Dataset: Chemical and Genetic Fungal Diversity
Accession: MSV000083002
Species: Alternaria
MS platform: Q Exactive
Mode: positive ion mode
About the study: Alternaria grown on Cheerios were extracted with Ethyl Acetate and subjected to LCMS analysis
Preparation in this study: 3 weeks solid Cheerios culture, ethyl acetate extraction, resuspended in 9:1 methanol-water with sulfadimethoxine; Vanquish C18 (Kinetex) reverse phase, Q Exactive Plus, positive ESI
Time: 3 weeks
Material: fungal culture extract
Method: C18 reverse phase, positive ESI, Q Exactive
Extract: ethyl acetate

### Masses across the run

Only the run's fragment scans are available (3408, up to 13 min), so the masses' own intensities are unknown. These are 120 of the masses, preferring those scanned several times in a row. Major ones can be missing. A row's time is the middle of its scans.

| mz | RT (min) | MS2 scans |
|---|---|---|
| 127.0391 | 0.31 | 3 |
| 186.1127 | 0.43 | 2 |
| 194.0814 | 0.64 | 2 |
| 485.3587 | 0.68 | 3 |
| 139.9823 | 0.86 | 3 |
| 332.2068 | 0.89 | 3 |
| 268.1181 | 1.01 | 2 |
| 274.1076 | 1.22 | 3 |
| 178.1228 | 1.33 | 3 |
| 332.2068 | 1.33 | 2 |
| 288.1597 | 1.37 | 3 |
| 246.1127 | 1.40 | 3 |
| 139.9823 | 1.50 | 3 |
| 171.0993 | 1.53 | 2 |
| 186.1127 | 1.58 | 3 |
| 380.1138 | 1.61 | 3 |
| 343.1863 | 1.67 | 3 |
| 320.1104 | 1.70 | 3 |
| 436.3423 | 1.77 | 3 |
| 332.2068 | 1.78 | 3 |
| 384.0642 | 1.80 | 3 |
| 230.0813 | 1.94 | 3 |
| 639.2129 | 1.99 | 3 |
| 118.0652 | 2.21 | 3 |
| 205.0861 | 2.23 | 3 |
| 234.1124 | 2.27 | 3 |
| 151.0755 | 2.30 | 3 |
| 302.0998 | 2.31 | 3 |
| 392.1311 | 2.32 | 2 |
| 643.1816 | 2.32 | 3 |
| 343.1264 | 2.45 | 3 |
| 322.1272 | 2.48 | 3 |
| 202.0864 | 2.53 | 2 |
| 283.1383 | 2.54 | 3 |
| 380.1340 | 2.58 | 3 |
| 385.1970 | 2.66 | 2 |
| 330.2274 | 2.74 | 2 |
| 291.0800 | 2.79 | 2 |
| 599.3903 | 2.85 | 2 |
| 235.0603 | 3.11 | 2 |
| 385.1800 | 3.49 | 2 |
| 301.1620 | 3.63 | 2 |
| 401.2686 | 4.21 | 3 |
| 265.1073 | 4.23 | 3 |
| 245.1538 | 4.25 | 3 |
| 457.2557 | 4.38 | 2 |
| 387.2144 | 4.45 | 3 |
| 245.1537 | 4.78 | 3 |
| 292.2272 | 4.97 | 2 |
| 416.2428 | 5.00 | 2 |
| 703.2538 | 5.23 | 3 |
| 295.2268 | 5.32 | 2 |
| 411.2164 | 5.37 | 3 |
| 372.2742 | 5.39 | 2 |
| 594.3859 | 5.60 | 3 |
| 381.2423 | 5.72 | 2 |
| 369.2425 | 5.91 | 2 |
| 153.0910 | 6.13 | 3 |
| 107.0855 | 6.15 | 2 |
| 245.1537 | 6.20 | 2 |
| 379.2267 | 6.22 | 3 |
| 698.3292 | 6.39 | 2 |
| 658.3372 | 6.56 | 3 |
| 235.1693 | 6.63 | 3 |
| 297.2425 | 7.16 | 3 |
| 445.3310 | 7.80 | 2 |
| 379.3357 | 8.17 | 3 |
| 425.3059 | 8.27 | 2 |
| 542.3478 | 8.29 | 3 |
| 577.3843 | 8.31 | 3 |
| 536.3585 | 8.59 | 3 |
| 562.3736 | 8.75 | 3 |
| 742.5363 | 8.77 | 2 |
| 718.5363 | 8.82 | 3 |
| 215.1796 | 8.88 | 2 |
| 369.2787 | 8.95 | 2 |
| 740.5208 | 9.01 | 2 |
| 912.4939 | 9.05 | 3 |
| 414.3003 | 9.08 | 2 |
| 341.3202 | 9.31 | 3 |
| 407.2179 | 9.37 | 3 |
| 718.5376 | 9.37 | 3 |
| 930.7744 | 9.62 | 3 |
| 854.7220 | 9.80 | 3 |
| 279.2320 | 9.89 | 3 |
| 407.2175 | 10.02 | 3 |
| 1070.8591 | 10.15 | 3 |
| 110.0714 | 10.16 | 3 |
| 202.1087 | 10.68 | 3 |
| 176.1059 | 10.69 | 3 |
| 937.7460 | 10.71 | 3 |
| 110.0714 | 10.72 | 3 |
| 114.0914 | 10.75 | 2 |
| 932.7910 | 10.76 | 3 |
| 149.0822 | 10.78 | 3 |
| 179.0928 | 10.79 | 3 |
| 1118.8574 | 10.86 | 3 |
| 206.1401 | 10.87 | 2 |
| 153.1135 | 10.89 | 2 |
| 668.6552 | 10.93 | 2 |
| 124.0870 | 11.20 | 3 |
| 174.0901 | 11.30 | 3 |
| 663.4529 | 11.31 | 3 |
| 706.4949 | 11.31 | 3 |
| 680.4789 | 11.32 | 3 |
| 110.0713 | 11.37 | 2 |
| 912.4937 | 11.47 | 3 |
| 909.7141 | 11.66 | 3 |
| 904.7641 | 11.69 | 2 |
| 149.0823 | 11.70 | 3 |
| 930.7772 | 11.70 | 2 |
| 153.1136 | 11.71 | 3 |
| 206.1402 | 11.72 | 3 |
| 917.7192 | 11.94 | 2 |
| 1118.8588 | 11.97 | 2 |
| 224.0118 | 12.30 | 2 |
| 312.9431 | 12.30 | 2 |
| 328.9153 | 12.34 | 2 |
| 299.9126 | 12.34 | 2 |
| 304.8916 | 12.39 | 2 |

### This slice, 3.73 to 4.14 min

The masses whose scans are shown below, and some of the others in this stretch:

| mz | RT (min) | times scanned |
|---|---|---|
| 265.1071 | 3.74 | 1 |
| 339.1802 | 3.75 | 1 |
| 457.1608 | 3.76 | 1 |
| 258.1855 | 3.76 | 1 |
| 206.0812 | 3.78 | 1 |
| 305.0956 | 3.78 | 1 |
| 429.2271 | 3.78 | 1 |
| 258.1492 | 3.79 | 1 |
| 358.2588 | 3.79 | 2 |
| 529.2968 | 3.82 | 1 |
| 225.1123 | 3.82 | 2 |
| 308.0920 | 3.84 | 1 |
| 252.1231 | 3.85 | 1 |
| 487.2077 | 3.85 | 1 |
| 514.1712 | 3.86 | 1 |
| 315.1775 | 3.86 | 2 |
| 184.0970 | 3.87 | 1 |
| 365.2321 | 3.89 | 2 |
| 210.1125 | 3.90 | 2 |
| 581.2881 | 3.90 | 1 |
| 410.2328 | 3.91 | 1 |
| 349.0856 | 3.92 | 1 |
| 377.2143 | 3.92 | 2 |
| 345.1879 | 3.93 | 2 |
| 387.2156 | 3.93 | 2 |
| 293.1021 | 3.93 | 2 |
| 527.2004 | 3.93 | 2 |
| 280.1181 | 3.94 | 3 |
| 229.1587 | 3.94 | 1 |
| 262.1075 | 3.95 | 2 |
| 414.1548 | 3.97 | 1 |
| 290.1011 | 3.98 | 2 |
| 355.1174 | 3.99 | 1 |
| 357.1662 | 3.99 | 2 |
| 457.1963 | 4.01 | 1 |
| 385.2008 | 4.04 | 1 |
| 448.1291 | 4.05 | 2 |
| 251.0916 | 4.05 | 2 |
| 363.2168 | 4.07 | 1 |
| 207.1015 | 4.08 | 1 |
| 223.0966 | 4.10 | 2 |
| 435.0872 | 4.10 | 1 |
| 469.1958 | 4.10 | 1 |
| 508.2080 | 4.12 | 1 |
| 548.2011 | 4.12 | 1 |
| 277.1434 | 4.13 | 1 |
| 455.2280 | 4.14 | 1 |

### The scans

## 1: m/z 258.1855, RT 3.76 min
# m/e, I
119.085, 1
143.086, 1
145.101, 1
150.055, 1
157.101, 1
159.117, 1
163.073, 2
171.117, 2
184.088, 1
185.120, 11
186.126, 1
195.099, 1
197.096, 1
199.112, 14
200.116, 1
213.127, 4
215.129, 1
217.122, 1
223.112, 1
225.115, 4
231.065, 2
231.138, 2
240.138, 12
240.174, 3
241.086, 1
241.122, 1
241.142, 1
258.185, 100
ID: C17H24NO+; most likely C17H23NO as [M+H]+. No structure assigned.
Fragment ions:
- 119.085 C9H11+
- 143.086 C11H11+
- 157.101 C12H13+
- 159.117 C12H15+ (loss of C5H9NO)
- 171.117 C13H15+ (loss of C4H9NO)
- 185.120 C13H15N+•
- 199.112 C14H15O+ (loss of C3H9N)
- 213.127 C15H17O+ (loss of C2H7N)
- 240.174 C17H22N+ (loss of H2O)
- 258.185 C17H24NO+ (precursor)
Structure candidates for C17H23NO [M+H]+, most likely first:
- Dextrorphan, CN1CCC23CCCCC2C1Cc1ccc(O)cc13: 0.26
- CN1CCC23CCCCC2C1Cc1cc(O)ccc13: 0.03
- other: 0.71

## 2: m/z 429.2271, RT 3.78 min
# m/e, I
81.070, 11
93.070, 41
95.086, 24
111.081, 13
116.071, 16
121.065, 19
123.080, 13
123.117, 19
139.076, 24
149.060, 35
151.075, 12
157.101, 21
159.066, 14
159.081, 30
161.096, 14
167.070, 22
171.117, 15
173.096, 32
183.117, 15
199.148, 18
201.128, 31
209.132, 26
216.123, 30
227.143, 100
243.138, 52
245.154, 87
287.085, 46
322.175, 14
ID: The ion is C25H33O6+.
Fragment ions:
- 81.070 C6H9+
- 93.070 C7H9+
- 95.086 C7H11+
- 111.081 C7H11O+
- 121.065 C8H9O+
- 123.080 C8H11O+
- 123.117 C9H15+
- 139.076 C8H11O2+
- 149.060 C9H9O2+
- 151.075 C9H11O2+
- 157.101 C12H13+
- 159.066 C7H11O4+
- 159.081 C11H11O+
- 161.096 C11H13O+
- 167.070 C9H11O3+
- 171.117 C13H15+
- 173.096 C12H13O+
- 183.117 C14H15+
- 199.148 C15H19+
- 201.128 C14H17O+
- 209.132 C16H17+
- 227.143 C16H19O+
- 243.138 C16H19O2+
- 245.154 C16H21O2+

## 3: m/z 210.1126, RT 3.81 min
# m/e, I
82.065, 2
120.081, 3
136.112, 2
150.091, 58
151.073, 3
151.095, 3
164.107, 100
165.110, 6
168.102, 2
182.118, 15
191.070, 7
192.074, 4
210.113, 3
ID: The ion is C11H16NO3+.
Fragment ions:
- 150.091 C9H12NO+ (loss of C2H4O2)
- 164.107 C10H14NO+ (loss of CH2O2)
- 182.118 C10H16NO2+ (loss of CO)
- 210.113 C11H16NO3+ (precursor)

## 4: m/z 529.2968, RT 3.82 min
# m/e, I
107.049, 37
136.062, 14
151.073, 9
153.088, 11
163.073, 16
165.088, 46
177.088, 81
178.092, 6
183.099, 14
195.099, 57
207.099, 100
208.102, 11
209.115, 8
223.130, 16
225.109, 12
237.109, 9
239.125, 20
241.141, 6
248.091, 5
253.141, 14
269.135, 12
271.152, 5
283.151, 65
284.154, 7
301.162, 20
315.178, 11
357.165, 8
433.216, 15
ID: By mass alone: 136.062 C5H6N5+, 107.049 C7H7O+.

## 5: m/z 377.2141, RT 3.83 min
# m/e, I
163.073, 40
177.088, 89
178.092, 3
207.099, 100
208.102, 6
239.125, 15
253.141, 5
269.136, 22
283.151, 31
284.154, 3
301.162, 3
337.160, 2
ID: [M+H]+ of C14H28N6O6; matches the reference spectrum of OCN(COC)c1nc(N(COC)COC)nc(N(COC)COC)n1.
Fragment ions:
- 163.073 C6H7N6+
- 177.088 C7H9N6+
- 207.099 C8H11N6O+
- 283.151 C11H19N6O3+
- 301.162 C11H21N6O4+ (loss of C3H8O2)

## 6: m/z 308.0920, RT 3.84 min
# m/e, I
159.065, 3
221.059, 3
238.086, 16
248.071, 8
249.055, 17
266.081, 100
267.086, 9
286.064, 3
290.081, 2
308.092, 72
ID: C18H14NO4+; most likely C18H13NO4 as [M+H]+. No structure assigned.
Fragment ions:
- 238.086 C15H12NO2+ (loss of C3H2O2)
- 248.071 C16H10NO2+ (loss of C2H4O2)
- 249.055 C16H9O3+ (loss of C2H5NO)
- 266.081 C16H12NO3+ (loss of C2H2O)
- 308.092 C18H14NO4+ (precursor)

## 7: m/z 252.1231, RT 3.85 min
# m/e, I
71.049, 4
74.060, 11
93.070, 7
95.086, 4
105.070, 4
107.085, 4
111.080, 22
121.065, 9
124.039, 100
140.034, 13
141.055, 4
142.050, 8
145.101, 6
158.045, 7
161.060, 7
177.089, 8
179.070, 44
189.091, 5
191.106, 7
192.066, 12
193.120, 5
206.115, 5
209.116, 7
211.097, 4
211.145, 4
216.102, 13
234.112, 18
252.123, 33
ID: C13H18NO4+; most likely C13H17NO4 as [M+H]+. No structure assigned.
Fragment ions:
- 71.049 C4H7O+
- 74.060 C3H8NO+
- 93.070 C7H9+
- 107.085 C8H11+
- 111.080 C7H11O+
- 121.065 C8H9O+
- 124.039 C6H6NO2+
- 140.034 C6H6NO3+
- 142.050 C6H8NO3+
- 145.101 C11H13+
- 158.045 C6H8NO4+ (loss of C7H10)
- 161.060 C10H9O2+ (loss of C3H9NO2)
- 179.070 C10H11O3+ (loss of C3H7NO)
- 189.091 C12H13O2+ (loss of CH5NO2)
- 191.106 C12H15O2+ (loss of CH3NO2)
- 192.066 C10H10NO3+ (loss of C3H8O)
- 209.116 C12H17O3+ (loss of HNCO)
- 216.102 C13H14NO2+ (loss of 2 H2O)
- 234.112 C13H16NO3+ (loss of H2O)
- 252.123 C13H18NO4+ (precursor)

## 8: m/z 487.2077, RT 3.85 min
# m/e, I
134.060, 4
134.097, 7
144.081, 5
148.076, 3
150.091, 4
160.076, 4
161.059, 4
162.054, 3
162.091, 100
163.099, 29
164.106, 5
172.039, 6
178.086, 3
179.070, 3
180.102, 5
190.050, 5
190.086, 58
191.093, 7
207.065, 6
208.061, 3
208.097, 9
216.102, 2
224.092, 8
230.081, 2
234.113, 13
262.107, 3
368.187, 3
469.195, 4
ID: C25H31N2O8+ fits the precursor's mass; [M+H]+ of C25H30N2O8. Structure not assigned.
Fragment ions:
- 134.060 C8H8NO+
- 134.097 C9H12N+
- 144.081 C10H10N+
- 150.091 C9H12NO+
- 160.076 C10H10NO+
- 162.091 C10H12NO+
- 163.099 C10H13NO+•
- 164.106 C10H14NO+
- 172.039 C10H6NO2+
- 180.102 C10H14NO2+
- 190.050 C10H8NO3+
- 190.086 C11H12NO2+
- 207.065 C11H11O4+
- 208.097 C11H14NO3+
- 224.092 C11H14NO4+
- 234.113 C13H16NO3+

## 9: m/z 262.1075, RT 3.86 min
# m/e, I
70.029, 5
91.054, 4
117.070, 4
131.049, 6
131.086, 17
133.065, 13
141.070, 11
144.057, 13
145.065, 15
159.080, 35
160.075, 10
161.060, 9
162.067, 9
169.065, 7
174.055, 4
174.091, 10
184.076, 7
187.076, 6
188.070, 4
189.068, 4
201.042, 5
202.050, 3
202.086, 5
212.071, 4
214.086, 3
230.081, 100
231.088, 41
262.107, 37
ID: C14H16NO4+; most likely C14H15NO4 as [M+H]+. No structure assigned.
Fragment ions:
- 70.029 C3H4NO+
- 117.070 C9H9+
- 131.049 C9H7O+
- 131.086 C10H11+
- 133.065 C9H9O+
- 141.070 C11H9+
- 144.057 C10H8O+•
- 145.065 C10H9O+
- 159.080 C11H11O+
- 161.060 C10H9O2+
- 169.065 C12H9O+ (loss of C2H7NO3)
- 174.055 C10H8NO2+ (loss of C4H8O2)
- 174.091 C11H12NO+ (loss of C3H4O3)
- 184.076 C12H10NO+ (loss of C2H6O3)
- 187.076 C12H11O2+ (loss of C2H5NO2)
- 202.086 C12H12NO2+ (loss of C2H4O2)
- 230.081 C13H12NO3+ (loss of CH4O)
- 231.088 C13H13NO3+•
- 262.107 C14H16NO4+ (precursor)

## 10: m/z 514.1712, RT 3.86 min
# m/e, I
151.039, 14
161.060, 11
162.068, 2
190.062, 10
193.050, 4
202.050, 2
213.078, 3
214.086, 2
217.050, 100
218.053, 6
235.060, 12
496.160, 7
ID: The ion is C26H28NO10+.
Fragment ions:
- 151.039 C8H7O3+
- 161.060 C10H9O2+
- 217.050 C12H9O4+
- 235.060 C12H11O5+
- 496.160 C26H26NO9+ (loss of H2O)

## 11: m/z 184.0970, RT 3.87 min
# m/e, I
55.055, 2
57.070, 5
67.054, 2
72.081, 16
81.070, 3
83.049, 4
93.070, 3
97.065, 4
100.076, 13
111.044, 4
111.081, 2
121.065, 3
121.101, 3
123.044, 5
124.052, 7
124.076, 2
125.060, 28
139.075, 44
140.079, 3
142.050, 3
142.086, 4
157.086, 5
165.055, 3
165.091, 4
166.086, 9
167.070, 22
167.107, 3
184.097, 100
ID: The ion is C9H14NO3+.
Fragment ions:
- 55.055 C4H7+
- 57.070 C4H9+
- 67.054 C5H7+
- 72.081 C4H10N+
- 81.070 C6H9+
- 83.049 C5H7O+
- 93.070 C7H9+ (loss of C2H5NO3)
- 97.065 C6H9O+ (loss of C3H5NO2)
- 100.076 C5H10NO+ (loss of C4H4O2)
- 111.044 C6H7O2+ (loss of C3H7NO)
- 111.081 C7H11O+ (loss of C2H3NO2)
- 121.065 C8H9O+ (loss of CH5NO2)
- 123.044 C7H7O2+ (loss of C2H7NO)
- 124.052 C7H8O2+•
- 124.076 C7H10NO+ (loss of C2H4O2)
- 125.060 C7H9O2+ (loss of C2H5NO)
- 139.075 C8H11O2+ (loss of CH3NO)
- 142.050 C6H8NO3+ (loss of C3H6)
- 142.086 C7H12NO2+ (loss of C2H2O)
- 157.086 C8H13O3+ (loss of HCN)
- 166.086 C9H12NO2+ (loss of H2O)
- 167.070 C9H11O3+ (loss of NH3)
- 184.097 C9H14NO3+ (precursor)

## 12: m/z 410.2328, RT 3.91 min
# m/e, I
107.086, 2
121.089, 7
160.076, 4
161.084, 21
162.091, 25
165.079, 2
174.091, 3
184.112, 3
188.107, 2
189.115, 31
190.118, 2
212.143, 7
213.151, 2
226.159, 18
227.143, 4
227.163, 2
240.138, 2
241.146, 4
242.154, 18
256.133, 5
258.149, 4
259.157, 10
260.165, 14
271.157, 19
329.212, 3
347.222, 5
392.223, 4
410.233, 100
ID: Tentative composition C25H32NO4+.
Fragment ions:
- 107.086 C8H11+
- 121.089 C8H11N+•
- 160.076 C10H10NO+
- 161.084 C10H11NO+•
- 162.091 C10H12NO+
- 174.091 C11H12NO+
- 184.112 C13H14N+
- 188.107 C12H14NO+
- 189.115 C12H15NO+•
- 212.143 C15H18N+
- 226.159 C16H20N+
- 227.143 C16H19O+
- 240.138 C16H18NO+
- 241.146 C16H19NO+•
- 242.154 C16H20NO+
- 256.133 C16H18NO2+
- 258.149 C16H20NO2+
- 259.157 C16H21NO2+•
- 260.165 C16H22NO2+
- 271.157 C17H21NO2+•
- 329.212 C21H29O3+ (loss of C4H3NO)
- 392.223 C25H30NO3+ (loss of H2O)
- 410.233 C25H32NO4+ (precursor)

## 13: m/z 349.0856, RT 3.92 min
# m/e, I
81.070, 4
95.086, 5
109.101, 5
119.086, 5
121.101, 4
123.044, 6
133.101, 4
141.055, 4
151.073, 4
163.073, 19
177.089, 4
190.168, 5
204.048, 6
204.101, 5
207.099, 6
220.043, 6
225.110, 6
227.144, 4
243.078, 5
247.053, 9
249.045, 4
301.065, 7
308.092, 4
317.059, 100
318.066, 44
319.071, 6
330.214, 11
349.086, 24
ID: Mass differences fit CH4O to 317.059. By mass alone: 123.044 C7H7O2+.

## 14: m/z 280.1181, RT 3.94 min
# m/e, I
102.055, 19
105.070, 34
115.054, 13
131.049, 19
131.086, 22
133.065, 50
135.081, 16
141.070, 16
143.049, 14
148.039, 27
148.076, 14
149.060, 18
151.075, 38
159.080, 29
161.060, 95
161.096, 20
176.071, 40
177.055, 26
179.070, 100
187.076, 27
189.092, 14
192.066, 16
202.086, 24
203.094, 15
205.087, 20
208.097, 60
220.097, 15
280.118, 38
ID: The ion is C14H18NO5+.
Fragment ions:
- 102.055 C4H8NO2+
- 105.070 C8H9+
- 115.054 C9H7+
- 131.049 C9H7O+
- 131.086 C10H11+
- 133.065 C9H9O+
- 135.081 C9H11O+
- 141.070 C11H9+
- 143.049 C10H7O+
- 148.039 C8H6NO2+
- 148.076 C9H10NO+
- 149.060 C9H9O2+
- 151.075 C9H11O2+
- 159.080 C11H11O+
- 161.060 C10H9O2+
- 161.096 C11H13O+
- 176.071 C10H10NO2+
- 177.055 C10H9O3+
- 179.070 C10H11O3+
- 187.076 C12H11O2+ (loss of C2H7NO3)
- 189.092 C12H13O2+ (loss of C2H5NO3)
- 192.066 C10H10NO3+ (loss of C4H8O2)
- 202.086 C12H12NO2+ (loss of C2H6O3)
- 203.094 C12H13NO2+•
- 205.087 C12H13O3+ (loss of C2H5NO2)
- 208.097 C11H14NO3+ (loss of C3H4O2)
- 220.097 C12H14NO3+ (loss of C2H4O2)
- 280.118 C14H18NO5+ (precursor)

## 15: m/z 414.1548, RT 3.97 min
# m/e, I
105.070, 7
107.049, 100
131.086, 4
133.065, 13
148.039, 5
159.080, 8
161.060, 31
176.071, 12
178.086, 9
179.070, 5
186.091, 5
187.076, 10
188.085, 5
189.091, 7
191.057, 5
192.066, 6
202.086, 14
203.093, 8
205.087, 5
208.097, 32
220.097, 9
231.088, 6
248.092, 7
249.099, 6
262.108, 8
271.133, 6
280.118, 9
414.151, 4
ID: Tentative composition C22H24NO7+.
Fragment ions:
- 105.070 C8H9+
- 107.049 C7H7O+
- 131.086 C10H11+
- 133.065 C9H9O+
- 148.039 C8H6NO2+
- 159.080 C11H11O+
- 161.060 C10H9O2+
- 176.071 C10H10NO2+
- 178.086 C10H12NO2+
- 179.070 C10H11O3+
- 186.091 C12H12NO+
- 187.076 C12H11O2+
- 189.091 C12H13O2+
- 192.066 C10H10NO3+
- 202.086 C12H12NO2+
- 208.097 C11H14NO3+
- 220.097 C12H14NO3+
- 248.092 C13H14NO4+
- 262.108 C14H16NO4+
- 271.133 C17H19O3+
- 280.118 C14H18NO5+
- 414.151 C22H24NO7+ (precursor)

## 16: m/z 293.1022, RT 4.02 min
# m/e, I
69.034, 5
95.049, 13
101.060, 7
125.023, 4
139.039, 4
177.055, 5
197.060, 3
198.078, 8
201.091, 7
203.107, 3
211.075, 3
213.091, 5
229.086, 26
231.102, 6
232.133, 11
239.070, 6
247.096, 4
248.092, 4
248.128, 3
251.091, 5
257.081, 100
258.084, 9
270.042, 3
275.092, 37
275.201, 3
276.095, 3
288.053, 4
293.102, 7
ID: Formula C15H16O6, ion [M+H]+. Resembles Altenuene (COc1cc(O)c2c(c1)C1=CC(O)C(O)CC1(C)OC2=O) but not peak for peak; possibly an isomer. Compound class: Organoheterocyclic compounds / Benzopyrans.
Fragment ions:
- 69.034 C4H5O+
- 203.107 C13H15O2+ (loss of C2H2O4)
- 213.091 C14H13O2+ (loss of CH4O4)
- 229.086 C14H13O3+ (loss of CH2O2 + H2O)
- 231.102 C14H15O3+ (loss of CH2O3)
- 239.070 C15H11O3+ (loss of 3 H2O)
- 247.096 C14H15O4+ (loss of CH2O2)
- 257.081 C15H13O4+ (loss of 2 H2O)
- 275.092 C15H15O5+ (loss of H2O)
- 293.102 C15H17O6+ (precursor)

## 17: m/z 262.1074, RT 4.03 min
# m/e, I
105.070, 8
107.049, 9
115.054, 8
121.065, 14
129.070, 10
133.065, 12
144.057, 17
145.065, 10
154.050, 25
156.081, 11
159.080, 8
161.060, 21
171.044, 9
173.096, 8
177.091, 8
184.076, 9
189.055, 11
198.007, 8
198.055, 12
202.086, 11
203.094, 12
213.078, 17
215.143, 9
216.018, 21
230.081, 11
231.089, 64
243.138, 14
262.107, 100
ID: C14H16NO4+; most likely C14H15NO4 as [M+H]+. No structure assigned.
Fragment ions:
- 105.070 C8H9+
- 107.049 C7H7O+
- 115.054 C9H7+
- 121.065 C8H9O+
- 129.070 C10H9+
- 133.065 C9H9O+
- 144.057 C10H8O+•
- 145.065 C10H9O+
- 154.050 C7H8NO3+
- 156.081 C11H10N+
- 159.080 C11H11O+
- 161.060 C10H9O2+
- 171.044 C11H7O2+ (loss of C3H9NO2)
- 173.096 C12H13O+ (loss of C2H3NO3)
- 177.091 C11H13O2+ (loss of C3H3NO2)
- 184.076 C12H10NO+ (loss of C2H6O3)
- 189.055 C11H9O3+ (loss of C3H7NO)
- 198.055 C12H8NO2+
- 202.086 C12H12NO2+ (loss of C2H4O2)
- 203.094 C12H13NO2+•
- 213.078 C13H11NO2+•
- 230.081 C13H12NO3+ (loss of CH4O)
- 231.089 C13H13NO3+•
- 262.107 C14H16NO4+ (precursor)
Structure candidates, most likely first:
- C=C1C(O)C2(C(=O)N1OC)C(=CCC)C=CC(=O)C2O as [M+H-H2O]+: 0.08
- C=C1C(=O)C2(CC(=O)C=CC2C=CC)C(=O)N1OC as [M+H]+ (in silico): 0.07
- Curvupallide B, C=C1C2=C(C(=O)N1OC)C(O)C(O)C(C=CC=CC)O2 as [M+H-H2O]+: 0.06
- C=C1C2=C(C=C(O)C(C=CC=CC)O2)C(=O)N1OC as [M+H]+ (in silico): 0.03
- other: 0.76

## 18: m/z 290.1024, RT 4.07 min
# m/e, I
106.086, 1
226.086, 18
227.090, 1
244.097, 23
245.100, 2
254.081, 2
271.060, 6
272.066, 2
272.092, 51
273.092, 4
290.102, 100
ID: The ion is C15H16NO5+.
Fragment ions:
- 226.086 C14H12NO2+ (loss of CH2O2 + H2O)
- 244.097 C14H14NO3+ (loss of CH2O2)
- 272.092 C15H14NO4+ (loss of H2O)
- 290.102 C15H16NO5+ (precursor)

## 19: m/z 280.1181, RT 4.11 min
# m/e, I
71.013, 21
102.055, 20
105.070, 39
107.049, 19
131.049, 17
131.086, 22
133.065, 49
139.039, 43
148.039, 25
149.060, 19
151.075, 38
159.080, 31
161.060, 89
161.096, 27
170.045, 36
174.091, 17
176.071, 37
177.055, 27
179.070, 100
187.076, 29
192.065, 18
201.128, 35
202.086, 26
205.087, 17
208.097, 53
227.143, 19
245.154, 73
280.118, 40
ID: The ion is C14H18NO5+.
Fragment ions:
- 71.013 C3H3O2+
- 102.055 C4H8NO2+
- 105.070 C8H9+
- 107.049 C7H7O+
- 131.049 C9H7O+
- 131.086 C10H11+
- 133.065 C9H9O+
- 139.039 C7H7O3+
- 148.039 C8H6NO2+
- 149.060 C9H9O2+
- 151.075 C9H11O2+
- 159.080 C11H11O+
- 161.060 C10H9O2+
- 161.096 C11H13O+
- 170.045 C7H8NO4+
- 174.091 C11H12NO+
- 176.071 C10H10NO2+
- 177.055 C10H9O3+
- 179.070 C10H11O3+
- 187.076 C12H11O2+ (loss of C2H7NO3)
- 192.065 C10H10NO3+ (loss of C4H8O2)
- 202.086 C12H12NO2+ (loss of C2H6O3)
- 205.087 C12H13O3+ (loss of C2H5NO2)
- 208.097 C11H14NO3+ (loss of C3H4O2)
- 280.118 C14H18NO5+ (precursor)
Structure candidates, most likely first:
- C=C1C(O)C2(C(=O)N1OC)C(=CCC)C=CC(=O)C2O as [M+H]+: 0.32
- CCC=C1C=CC(=O)C(O)C12C(=O)N(OC)C1(C)OC21 as [M+H]+: 0.08
- CC=CC1C=CC(=O)C(O)C12C(=O)N(OC)C(C)(O)C2O as [M+H-H2O]+: 0.04
- other: 0.56

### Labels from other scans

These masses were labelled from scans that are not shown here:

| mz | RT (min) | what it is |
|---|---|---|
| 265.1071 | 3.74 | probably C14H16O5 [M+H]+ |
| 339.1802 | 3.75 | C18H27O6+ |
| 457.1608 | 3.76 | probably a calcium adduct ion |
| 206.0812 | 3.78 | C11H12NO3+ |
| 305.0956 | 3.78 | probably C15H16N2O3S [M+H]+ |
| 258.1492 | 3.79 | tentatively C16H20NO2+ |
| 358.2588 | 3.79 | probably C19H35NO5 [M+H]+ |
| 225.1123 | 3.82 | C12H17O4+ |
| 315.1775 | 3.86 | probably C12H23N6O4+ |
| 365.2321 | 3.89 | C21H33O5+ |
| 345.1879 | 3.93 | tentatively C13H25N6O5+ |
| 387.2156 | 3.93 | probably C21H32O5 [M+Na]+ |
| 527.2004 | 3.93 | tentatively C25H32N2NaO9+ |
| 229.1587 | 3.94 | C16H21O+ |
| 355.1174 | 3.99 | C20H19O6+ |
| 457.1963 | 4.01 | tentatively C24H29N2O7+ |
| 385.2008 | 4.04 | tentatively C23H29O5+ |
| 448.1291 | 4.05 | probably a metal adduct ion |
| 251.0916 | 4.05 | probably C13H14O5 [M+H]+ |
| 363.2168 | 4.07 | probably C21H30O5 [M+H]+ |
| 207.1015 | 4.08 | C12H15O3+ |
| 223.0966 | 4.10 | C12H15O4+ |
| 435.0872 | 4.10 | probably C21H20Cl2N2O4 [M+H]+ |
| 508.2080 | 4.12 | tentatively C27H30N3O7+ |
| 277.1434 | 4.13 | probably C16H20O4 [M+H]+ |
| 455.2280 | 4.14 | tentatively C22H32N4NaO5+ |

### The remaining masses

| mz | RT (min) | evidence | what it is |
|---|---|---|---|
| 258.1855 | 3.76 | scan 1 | probably C17H23NO [M+H]+ |
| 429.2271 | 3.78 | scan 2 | C25H33O6+ |
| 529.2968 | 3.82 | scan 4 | unlabelled |
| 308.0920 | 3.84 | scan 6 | probably C18H13NO4 [M+H]+ |
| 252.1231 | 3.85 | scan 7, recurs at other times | probably C13H17NO4 [M+H]+ (perhaps background, or a peak's tail) |
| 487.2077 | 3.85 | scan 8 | probably C25H30N2O8 [M+H]+ |
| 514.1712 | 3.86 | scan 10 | C26H28NO10+ |
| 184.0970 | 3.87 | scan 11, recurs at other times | C9H14NO3+ (perhaps background, or a peak's tail) |
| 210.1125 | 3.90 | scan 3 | C11H16NO3+ |
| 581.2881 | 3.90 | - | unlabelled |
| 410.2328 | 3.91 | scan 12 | tentatively C25H32NO4+ |
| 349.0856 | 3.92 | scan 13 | unlabelled |
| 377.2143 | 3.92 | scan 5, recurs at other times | putatively COCN(CO)c1nc(N(COC)COC)nc(N(COC)COC)n1, C14H28N6O6 [M+H]+, usually a lab contaminant (perhaps background, or a peak's tail) |
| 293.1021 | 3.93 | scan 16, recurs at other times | tentatively Altenuene or an isomer, C15H16O6 [M+H]+ (perhaps background, or a peak's tail) |
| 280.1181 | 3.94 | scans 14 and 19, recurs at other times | C14H18NO5+ (perhaps background, or a peak's tail) |
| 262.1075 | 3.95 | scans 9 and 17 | probably C14H15NO4 [M+H]+ |
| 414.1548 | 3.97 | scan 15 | tentatively C22H24NO7+ |
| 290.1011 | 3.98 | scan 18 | C15H16NO5+ |
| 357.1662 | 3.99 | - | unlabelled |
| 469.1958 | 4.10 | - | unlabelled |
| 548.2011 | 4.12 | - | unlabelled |